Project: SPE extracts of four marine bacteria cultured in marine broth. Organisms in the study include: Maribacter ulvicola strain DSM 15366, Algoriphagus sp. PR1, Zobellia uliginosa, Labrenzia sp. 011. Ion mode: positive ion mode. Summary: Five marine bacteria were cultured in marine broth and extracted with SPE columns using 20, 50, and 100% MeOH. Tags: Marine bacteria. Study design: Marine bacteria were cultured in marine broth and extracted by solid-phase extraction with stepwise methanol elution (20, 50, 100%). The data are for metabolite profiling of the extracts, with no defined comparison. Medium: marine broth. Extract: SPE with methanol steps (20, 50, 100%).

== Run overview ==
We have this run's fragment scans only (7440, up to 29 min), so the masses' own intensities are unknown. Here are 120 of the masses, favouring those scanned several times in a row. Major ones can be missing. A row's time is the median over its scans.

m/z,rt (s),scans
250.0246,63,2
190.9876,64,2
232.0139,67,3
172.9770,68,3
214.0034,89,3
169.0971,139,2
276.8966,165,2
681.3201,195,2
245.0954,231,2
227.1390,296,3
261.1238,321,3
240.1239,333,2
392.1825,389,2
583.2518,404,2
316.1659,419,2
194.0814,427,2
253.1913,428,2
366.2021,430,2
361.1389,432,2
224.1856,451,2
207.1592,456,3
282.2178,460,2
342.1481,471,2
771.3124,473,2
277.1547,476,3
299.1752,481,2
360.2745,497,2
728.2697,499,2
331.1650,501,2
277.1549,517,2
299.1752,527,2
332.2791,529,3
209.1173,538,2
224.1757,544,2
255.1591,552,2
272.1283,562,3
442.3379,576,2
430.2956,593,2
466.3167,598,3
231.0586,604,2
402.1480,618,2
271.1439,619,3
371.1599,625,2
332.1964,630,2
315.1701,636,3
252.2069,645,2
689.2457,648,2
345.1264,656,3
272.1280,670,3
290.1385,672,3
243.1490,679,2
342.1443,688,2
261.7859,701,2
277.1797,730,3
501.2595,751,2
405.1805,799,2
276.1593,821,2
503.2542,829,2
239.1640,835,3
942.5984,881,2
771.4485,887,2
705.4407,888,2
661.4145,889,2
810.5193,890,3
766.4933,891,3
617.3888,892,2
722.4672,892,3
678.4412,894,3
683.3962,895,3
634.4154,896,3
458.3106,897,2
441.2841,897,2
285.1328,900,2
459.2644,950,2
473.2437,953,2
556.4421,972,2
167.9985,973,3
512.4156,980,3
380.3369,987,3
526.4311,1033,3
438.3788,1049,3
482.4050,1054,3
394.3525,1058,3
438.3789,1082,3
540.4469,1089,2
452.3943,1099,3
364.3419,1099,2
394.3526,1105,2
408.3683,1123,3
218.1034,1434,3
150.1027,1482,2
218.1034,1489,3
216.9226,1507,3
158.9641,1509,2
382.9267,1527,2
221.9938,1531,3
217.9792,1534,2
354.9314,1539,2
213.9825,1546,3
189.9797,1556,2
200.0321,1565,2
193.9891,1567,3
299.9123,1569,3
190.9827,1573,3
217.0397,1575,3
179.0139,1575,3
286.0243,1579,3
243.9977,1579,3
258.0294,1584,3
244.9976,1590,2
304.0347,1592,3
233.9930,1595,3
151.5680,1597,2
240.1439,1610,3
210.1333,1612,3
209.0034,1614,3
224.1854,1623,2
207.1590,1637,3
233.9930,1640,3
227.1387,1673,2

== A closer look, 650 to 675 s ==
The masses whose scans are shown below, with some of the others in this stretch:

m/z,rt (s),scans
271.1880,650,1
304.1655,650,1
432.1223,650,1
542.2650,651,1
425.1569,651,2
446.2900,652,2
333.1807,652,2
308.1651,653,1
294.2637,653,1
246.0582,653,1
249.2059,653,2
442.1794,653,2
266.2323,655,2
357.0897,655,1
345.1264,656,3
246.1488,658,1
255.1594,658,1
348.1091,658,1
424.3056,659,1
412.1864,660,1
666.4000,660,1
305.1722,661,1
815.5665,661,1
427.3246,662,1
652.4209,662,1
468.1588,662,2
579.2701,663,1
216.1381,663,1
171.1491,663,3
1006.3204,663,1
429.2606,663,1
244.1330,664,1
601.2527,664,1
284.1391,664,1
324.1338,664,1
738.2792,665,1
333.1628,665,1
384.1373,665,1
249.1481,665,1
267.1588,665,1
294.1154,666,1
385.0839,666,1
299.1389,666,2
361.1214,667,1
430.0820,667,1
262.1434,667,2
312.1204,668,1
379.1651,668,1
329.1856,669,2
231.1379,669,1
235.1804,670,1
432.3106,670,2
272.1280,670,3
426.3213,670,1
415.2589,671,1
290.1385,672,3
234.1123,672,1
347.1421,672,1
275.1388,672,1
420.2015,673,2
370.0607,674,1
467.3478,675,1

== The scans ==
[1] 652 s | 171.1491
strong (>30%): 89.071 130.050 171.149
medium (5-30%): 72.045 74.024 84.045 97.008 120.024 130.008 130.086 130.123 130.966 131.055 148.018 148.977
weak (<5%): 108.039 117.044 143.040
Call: Best ion formula, uncertain: C9H19N2O+. Possibly formed in the source.

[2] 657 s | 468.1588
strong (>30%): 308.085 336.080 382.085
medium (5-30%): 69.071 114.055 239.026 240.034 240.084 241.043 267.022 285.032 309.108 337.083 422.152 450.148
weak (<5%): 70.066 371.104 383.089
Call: Best ion formula, uncertain: C24H26N3O5S+. Estimated probability 0.64.
Annotated peaks:
m/z 450.148 C24H24N3O4S+ (H2O lost)
m/z 422.152 C23H24N3O3S+ (CH2O2 lost)
m/z 382.085 C19H16N3O4S+ (C5H10O lost)
m/z 336.080 C18H14N3O2S+ (C6H12O3 lost)
m/z 308.085 C17H14N3OS+ (C7H12O4 lost)
m/z 285.032 C14H9N2O3S+ (C10H17NO2 lost)
m/z 241.043 C13H9N2OS+
m/z 240.084 C15H14NS+
m/z 239.026 C13H7N2OS+
m/z 114.055 C5H8NO2+
m/z 69.071 C5H9+

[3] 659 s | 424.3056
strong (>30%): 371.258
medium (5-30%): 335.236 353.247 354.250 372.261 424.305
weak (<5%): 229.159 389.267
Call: [M+NH4]+ of C24H38O5; probably 3-Dehydrocholic acid, CC(CCC(=O)O)C1CCC2C3C(O)CC4CC(=O)CCC4(C)C3CC(O)C12C or a near isomer. Estimated probability 0.87. Likely class: Steroids and steroid derivatives.
Annotated peaks:
m/z 424.305 C24H42NO5+ precursor
m/z 371.258 C24H35O3+ (2 H2O + NH3 lost)
m/z 353.247 C24H33O2+
m/z 335.236 C24H31O+
Possible structures for C24H38O5 [M+NH4]+ (probability):
3-Dehydrocholic acid, CC(CCC(=O)O)C1CCC2C3C(O)CC4CC(=O)CCC4(C)C3CC(O)C12C (39%)
other (61%)

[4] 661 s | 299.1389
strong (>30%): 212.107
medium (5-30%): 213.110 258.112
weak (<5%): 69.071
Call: Best ion formula, uncertain: C17H19N2O3+. Estimated probability 0.80.
Annotated peaks:
m/z 258.112 C15H16NO3+ (C2H3N lost)
m/z 212.107 C14H14NO+ (C3H5NO2 lost)

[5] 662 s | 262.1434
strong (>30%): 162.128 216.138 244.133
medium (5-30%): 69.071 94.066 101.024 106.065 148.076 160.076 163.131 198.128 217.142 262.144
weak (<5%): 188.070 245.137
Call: Level 3: related to the [M+H]+ ion of 3-[N-(4-methylphenyl)carbamoyl]propanoic acid, Cc1ccc(NC(=O)CCC(=O)O)cc1, with +C4H6 (+54.0470 Da). That gives C15H19NO3 ([M+H]+). The scaffold is a hypothesis.
Annotated peaks:
m/z 262.144 C15H20NO3+ precursor
m/z 244.133 C15H18NO2+ (H2O lost)
m/z 216.138 C14H18NO+ (CH2O2 lost)
m/z 198.128 C14H16N+ (CH2O2 + H2O lost)
m/z 162.128 C11H16N+ (C4H4O3 lost)
m/z 106.065 C7H8N+ (C8H12O3 lost)
m/z 101.024 C4H5O3+ (C11H15N lost)

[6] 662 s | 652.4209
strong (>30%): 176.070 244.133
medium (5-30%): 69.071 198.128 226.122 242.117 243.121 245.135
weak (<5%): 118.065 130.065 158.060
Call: Low-mass fragments fit 69.071 C5H9+. Candidate ion formulas, none certain: C34H63NNaO7S+, score 0.16.

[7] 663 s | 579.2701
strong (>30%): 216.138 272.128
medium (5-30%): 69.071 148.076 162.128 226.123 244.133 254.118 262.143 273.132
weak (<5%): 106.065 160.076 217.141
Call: Low-mass fragments fit 162.128 C11H16N+, 69.071 C5H9+. Candidate ion formulas, none certain: C32H39N2O8+, score 0.10.

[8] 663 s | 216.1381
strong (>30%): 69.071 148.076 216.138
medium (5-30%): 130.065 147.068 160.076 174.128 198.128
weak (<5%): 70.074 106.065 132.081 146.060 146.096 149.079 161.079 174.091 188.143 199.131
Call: The ion is C14H18NO+. Estimated probability 1.00.
Annotated peaks:
m/z 216.138 C14H18NO+ precursor
m/z 198.128 C14H16N+ (H2O lost)
m/z 174.128 C12H16N+ (C2H2O lost)
m/z 160.076 C10H10NO+ (C4H8 lost)
m/z 148.076 C9H10NO+ (C5H8 lost)
m/z 147.068 C9H9NO+•
m/z 146.096 C10H12N+ (C4H6O lost)
m/z 146.060 C9H8NO+ (C5H10 lost)
m/z 132.081 C9H10N+ (C5H8O lost)
m/z 130.065 C9H8N+ (C5H10O lost)
m/z 69.071 C5H9+ (C9H9NO lost)

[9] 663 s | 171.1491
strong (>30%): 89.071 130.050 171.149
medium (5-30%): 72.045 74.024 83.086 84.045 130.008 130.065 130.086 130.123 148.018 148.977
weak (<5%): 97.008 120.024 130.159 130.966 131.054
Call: Best ion formula, uncertain: C9H19N2O+. The call may need more than this one scan.

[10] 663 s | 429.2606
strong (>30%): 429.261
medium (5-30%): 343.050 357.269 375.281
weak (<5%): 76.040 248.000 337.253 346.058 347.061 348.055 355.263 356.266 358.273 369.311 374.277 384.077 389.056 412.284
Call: Elutes with scan 3, and together they fit one molecule, C24H38O5, as [M+NH4]+ there and [M+Na]+ here. That would make the ion C24H38NaO5+.

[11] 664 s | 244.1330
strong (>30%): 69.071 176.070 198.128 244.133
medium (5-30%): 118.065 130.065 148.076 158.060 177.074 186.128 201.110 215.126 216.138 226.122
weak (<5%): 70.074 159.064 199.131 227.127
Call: The ion is C15H18NO2+. Estimated probability 0.99.
Annotated peaks:
m/z 244.133 C15H18NO2+ precursor
m/z 226.122 C15H16NO+ (H2O lost)
m/z 216.138 C14H18NO+ (CO lost)
m/z 198.128 C14H16N+ (CH2O2 lost)
m/z 186.128 C13H16N+ (C2H2O2 lost)
m/z 176.070 C10H10NO2+ (C5H8 lost)
m/z 158.060 C10H8NO+ (C5H10O lost)
m/z 148.076 C9H10NO+ (C6H8O lost)
m/z 130.065 C9H8N+ (C6H10O2 lost)
m/z 118.065 C8H8N+ (C7H10O2 lost)
m/z 69.071 C5H9+ (C10H9NO2 lost)

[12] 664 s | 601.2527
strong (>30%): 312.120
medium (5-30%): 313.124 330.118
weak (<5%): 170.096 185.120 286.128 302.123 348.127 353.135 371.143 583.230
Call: Candidate ion formulas, none certain: C32H38N2NaO8+, score 0.11.

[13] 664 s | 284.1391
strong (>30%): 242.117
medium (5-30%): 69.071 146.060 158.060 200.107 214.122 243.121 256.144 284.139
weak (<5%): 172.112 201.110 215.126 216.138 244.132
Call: The ion is C16H18N3O2+. Estimated probability 0.93.
Annotated peaks:
m/z 284.139 C16H18N3O2+ precursor
m/z 256.144 C15H18N3O+ (CO lost)
m/z 242.117 C15H16NO2+ (CH2N2 lost)
m/z 214.122 C14H16NO+ (C2H2N2O lost)
m/z 200.107 C13H14NO+ (C3H4N2O lost)
m/z 172.112 C12H14N+ (C4H4N2O2 lost)
m/z 158.060 C10H8NO+ (C6H10N2O lost)
m/z 146.060 C9H8NO+ (C7H10N2O lost)
m/z 69.071 C5H9+

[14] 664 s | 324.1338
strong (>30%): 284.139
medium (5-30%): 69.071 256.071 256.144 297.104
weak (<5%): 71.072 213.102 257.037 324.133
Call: Mass differences fit C5H8 to 256.071. Candidate ion formulas, none certain: C18H18N3O3+, score 0.80. If right, neutral C18H17N3O3, [M+H]+. If C18H18N3O3+: peaks explained: 256.071 C13H10N3O3+, 69.071 C5H9+.

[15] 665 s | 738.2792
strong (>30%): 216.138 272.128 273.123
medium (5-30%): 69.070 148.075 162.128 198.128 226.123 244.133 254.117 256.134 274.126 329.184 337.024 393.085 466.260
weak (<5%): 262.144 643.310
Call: Low-mass fragments fit 162.128 C11H16N+, 69.070 C5H9+.

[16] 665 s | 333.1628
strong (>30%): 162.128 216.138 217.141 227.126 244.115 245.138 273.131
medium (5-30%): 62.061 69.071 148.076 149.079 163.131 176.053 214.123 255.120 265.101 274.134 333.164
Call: Mass differences fit C5H8 to 265.101. Low-mass fragments fit 162.128 C11H16N+, 69.071 C5H9+, 62.061 C2H8NO+.

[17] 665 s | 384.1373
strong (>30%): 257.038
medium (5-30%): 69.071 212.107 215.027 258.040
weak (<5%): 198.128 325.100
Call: Candidate ion formulas, none certain: C20H22N3O3S+, score 0.79. If right, neutral C20H21N3O3S, [M+H]+. If C20H22N3O3S+: fragments: 257.038 C13H9N2O2S+, 215.027 C11H7N2OS+, 69.071 C5H9+.

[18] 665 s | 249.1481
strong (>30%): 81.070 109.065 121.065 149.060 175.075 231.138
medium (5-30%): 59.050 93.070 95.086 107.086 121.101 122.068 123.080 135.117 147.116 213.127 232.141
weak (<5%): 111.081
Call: The ion is C15H21O3+. Estimated probability 1.00.
Annotated peaks:
m/z 231.138 C15H19O2+ (H2O lost)
m/z 213.127 C15H17O+ (2 H2O lost)
m/z 175.075 C11H11O2+ (C4H10O lost)
m/z 149.060 C9H9O2+ (C6H12O lost)
m/z 147.116 C11H15+ (C4H6O3 lost)
m/z 135.117 C10H15+ (C5H6O3 lost)
m/z 123.080 C8H11O+ (C7H10O2 lost)
m/z 121.101 C9H13+ (C6H8O3 lost)
m/z 121.065 C8H9O+ (C7H12O2 lost)
m/z 109.065 C7H9O+ (C8H12O2 lost)
m/z 107.086 C8H11+ (C7H10O3 lost)
m/z 95.086 C7H11+ (C8H10O3 lost)
m/z 93.070 C7H9+ (C8H12O3 lost)
m/z 81.070 C6H9+ (C9H12O3 lost)
m/z 59.050 C3H7O+ (C12H14O2 lost)

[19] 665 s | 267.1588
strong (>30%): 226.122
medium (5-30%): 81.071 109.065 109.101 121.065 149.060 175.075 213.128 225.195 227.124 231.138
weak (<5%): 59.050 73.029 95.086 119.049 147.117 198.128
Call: The ion is C15H23O4+. Some main peaks are unassigned, so the spectrum may be mixed.

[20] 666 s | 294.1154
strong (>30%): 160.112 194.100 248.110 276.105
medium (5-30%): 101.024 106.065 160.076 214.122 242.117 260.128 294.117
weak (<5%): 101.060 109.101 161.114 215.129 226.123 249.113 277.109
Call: Likely formula C15H19NO3S ([M+H]+, ion C15H20NO3S+). Estimated probability 0.84.
Annotated peaks:
m/z 294.117 C15H20NO3S+ precursor
m/z 276.105 C15H18NO2S+ (H2O lost)
m/z 260.128 C15H18NO3+ (H2S lost)
m/z 248.110 C14H18NOS+ (CH2O2 lost)
m/z 242.117 C15H16NO2+
m/z 214.122 C14H16NO+ (CH4O2S lost)
m/z 194.100 C11H16NS+ (C4H4O3 lost)
m/z 160.112 C11H14N+ (C4H6O3S lost)
m/z 160.076 C10H10NO+ (C5H10O2S lost)
m/z 106.065 C7H8N+ (C8H12O3S lost)
m/z 101.024 C4H5O3+ (C11H15NS lost)

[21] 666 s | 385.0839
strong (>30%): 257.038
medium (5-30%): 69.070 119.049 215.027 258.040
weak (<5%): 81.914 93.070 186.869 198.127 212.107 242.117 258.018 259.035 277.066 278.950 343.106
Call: Low-mass fragments fit 69.070 C5H9+. Candidate ion formulas, none certain: C19H17N2O5S+, score 0.10.

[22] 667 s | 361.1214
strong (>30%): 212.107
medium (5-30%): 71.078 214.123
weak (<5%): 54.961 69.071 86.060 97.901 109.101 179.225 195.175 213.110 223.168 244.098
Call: Best ion formula, uncertain: C18H21N2O4S+. Estimated probability 0.59.
Annotated peaks:
m/z 244.098 C14H14NO3+ (C4H7NOS lost)
m/z 214.123 C14H16NO+ (C4H5NO3S lost)
m/z 212.107 C14H14NO+ (C4H7NO3S lost)

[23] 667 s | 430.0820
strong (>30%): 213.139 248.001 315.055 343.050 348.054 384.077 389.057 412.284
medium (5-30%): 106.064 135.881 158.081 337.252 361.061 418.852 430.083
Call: Mass differences fit CH2O2 to 384.077. Low-mass fragments fit 158.081 C7H12NO3+.

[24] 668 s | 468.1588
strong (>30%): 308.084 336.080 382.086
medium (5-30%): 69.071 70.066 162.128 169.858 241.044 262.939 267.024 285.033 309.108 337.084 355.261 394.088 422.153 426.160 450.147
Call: Best ion formula, uncertain: C24H26N3O5S+. Estimated probability 0.64.
Annotated peaks:
m/z 450.147 C24H24N3O4S+ (H2O lost)
m/z 426.160 C23H26N2O4S+•
m/z 422.153 C23H24N3O3S+ (CH2O2 lost)
m/z 382.086 C19H16N3O4S+ (C5H10O lost)
m/z 336.080 C18H14N3O2S+ (C6H12O3 lost)
m/z 308.084 C17H14N3OS+ (C7H12O4 lost)
m/z 285.033 C14H9N2O3S+ (C10H17NO2 lost)
m/z 241.044 C13H9N2OS+
m/z 162.128 C11H16N+
m/z 70.066 C4H8N+
m/z 69.071 C5H9+

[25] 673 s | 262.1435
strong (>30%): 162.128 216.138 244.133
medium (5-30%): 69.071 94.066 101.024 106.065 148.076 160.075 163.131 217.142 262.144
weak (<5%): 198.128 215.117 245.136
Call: The ion is C15H20NO3+. Estimated probability 1.00.
Annotated peaks:
m/z 262.144 C15H20NO3+ precursor
m/z 244.133 C15H18NO2+ (H2O lost)
m/z 216.138 C14H18NO+ (CH2O2 lost)
m/z 198.128 C14H16N+ (CH2O2 + H2O lost)
m/z 162.128 C11H16N+ (C4H4O3 lost)
m/z 160.075 C10H10NO+ (C5H10O2 lost)
m/z 148.076 C9H10NO+ (C6H10O2 lost)
m/z 106.065 C7H8N+ (C8H12O3 lost)
m/z 101.024 C4H5O3+ (C11H15N lost)
m/z 94.066 C6H8N+ (C9H12O3 lost)
m/z 69.071 C5H9+ (C10H11NO3 lost)

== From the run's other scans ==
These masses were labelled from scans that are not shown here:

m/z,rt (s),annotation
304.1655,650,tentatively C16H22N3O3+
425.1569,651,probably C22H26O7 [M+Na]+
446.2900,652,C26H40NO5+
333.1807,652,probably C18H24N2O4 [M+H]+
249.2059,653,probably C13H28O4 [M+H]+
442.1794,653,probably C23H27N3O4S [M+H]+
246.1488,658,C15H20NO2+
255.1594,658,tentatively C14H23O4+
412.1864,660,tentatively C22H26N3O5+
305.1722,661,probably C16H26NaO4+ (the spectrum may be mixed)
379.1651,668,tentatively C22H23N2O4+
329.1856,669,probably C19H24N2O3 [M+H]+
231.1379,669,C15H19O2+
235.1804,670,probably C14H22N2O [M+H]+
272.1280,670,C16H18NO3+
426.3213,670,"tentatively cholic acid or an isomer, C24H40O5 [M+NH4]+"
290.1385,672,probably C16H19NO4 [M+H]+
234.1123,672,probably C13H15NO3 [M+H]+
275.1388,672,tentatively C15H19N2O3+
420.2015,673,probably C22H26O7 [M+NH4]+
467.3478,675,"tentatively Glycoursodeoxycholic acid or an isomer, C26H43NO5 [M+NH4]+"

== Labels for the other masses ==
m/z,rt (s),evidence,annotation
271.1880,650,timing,probably [M+Na]+ of the molecule that gives 249.2059 (C13H28O4)
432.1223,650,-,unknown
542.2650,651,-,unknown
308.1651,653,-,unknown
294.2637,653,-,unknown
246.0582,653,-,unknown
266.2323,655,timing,probably [M+NH4]+ of the molecule that gives 249.2059 (C13H28O4)
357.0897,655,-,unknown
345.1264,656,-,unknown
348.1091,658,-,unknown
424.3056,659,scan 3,"likely 3-Dehydrocholic acid or an isomer, C24H38O5 [M+NH4]+"
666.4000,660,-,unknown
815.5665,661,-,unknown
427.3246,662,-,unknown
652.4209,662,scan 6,unknown
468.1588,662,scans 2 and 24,tentatively C24H26N3O5S+
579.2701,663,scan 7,unknown
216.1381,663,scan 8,C14H18NO+
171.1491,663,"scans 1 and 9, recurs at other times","tentatively C9H19N2O+ (perhaps background, or a peak's tail)"
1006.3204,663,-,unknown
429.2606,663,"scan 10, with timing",probably [M+Na]+ of the molecule that gives 424.3056 (likely 3-Dehydrocholic acid or an isomer)
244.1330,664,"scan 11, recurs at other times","C15H18NO2+ (perhaps background, or a peak's tail)"
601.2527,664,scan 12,unknown
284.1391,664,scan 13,C16H18N3O2+
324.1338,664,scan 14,unknown
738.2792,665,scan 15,unknown
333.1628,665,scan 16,unknown
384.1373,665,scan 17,unknown
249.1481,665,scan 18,C15H21O3+
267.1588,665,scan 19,probably C15H23O4+ (the spectrum may be mixed)
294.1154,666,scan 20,probably C15H19NO3S [M+H]+
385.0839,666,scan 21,unknown
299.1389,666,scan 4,tentatively C17H19N2O3+
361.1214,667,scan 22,tentatively C18H21N2O4S+
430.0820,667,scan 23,unknown
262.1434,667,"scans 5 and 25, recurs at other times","probably C15H19NO3 [M+H]+ (perhaps background, or a peak's tail)"
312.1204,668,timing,probably [M+Na]+ of the molecule that gives 290.1385 (C16H19NO4)
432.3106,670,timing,probably [M+H-H2O]+ of the molecule that gives 467.3478 (tentatively Glycoursodeoxycholic acid or an isomer)
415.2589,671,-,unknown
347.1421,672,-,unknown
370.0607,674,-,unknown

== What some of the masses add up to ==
- At 653 s, 3 masses probably come from one molecule, C13H28O4: 249.2059 [M+H]+, 271.1880 [M+Na]+ and 266.2323 [M+NH4]+.
- At 659 s, 2 masses probably come from one molecule, likely 3-Dehydrocholic acid or an isomer (C24H38O5): 424.3056 [M+NH4]+ and 429.2606 [M+Na]+.
- At 672 s, 2 masses probably come from one molecule, C16H19NO4: 290.1385 [M+H]+ and 312.1204 [M+Na]+.
- At 675 s, 2 masses probably come from one molecule, tentatively Glycoursodeoxycholic acid or an isomer (C26H43NO5): 467.3478 [M+NH4]+ and 432.3106 [M+H-H2O]+.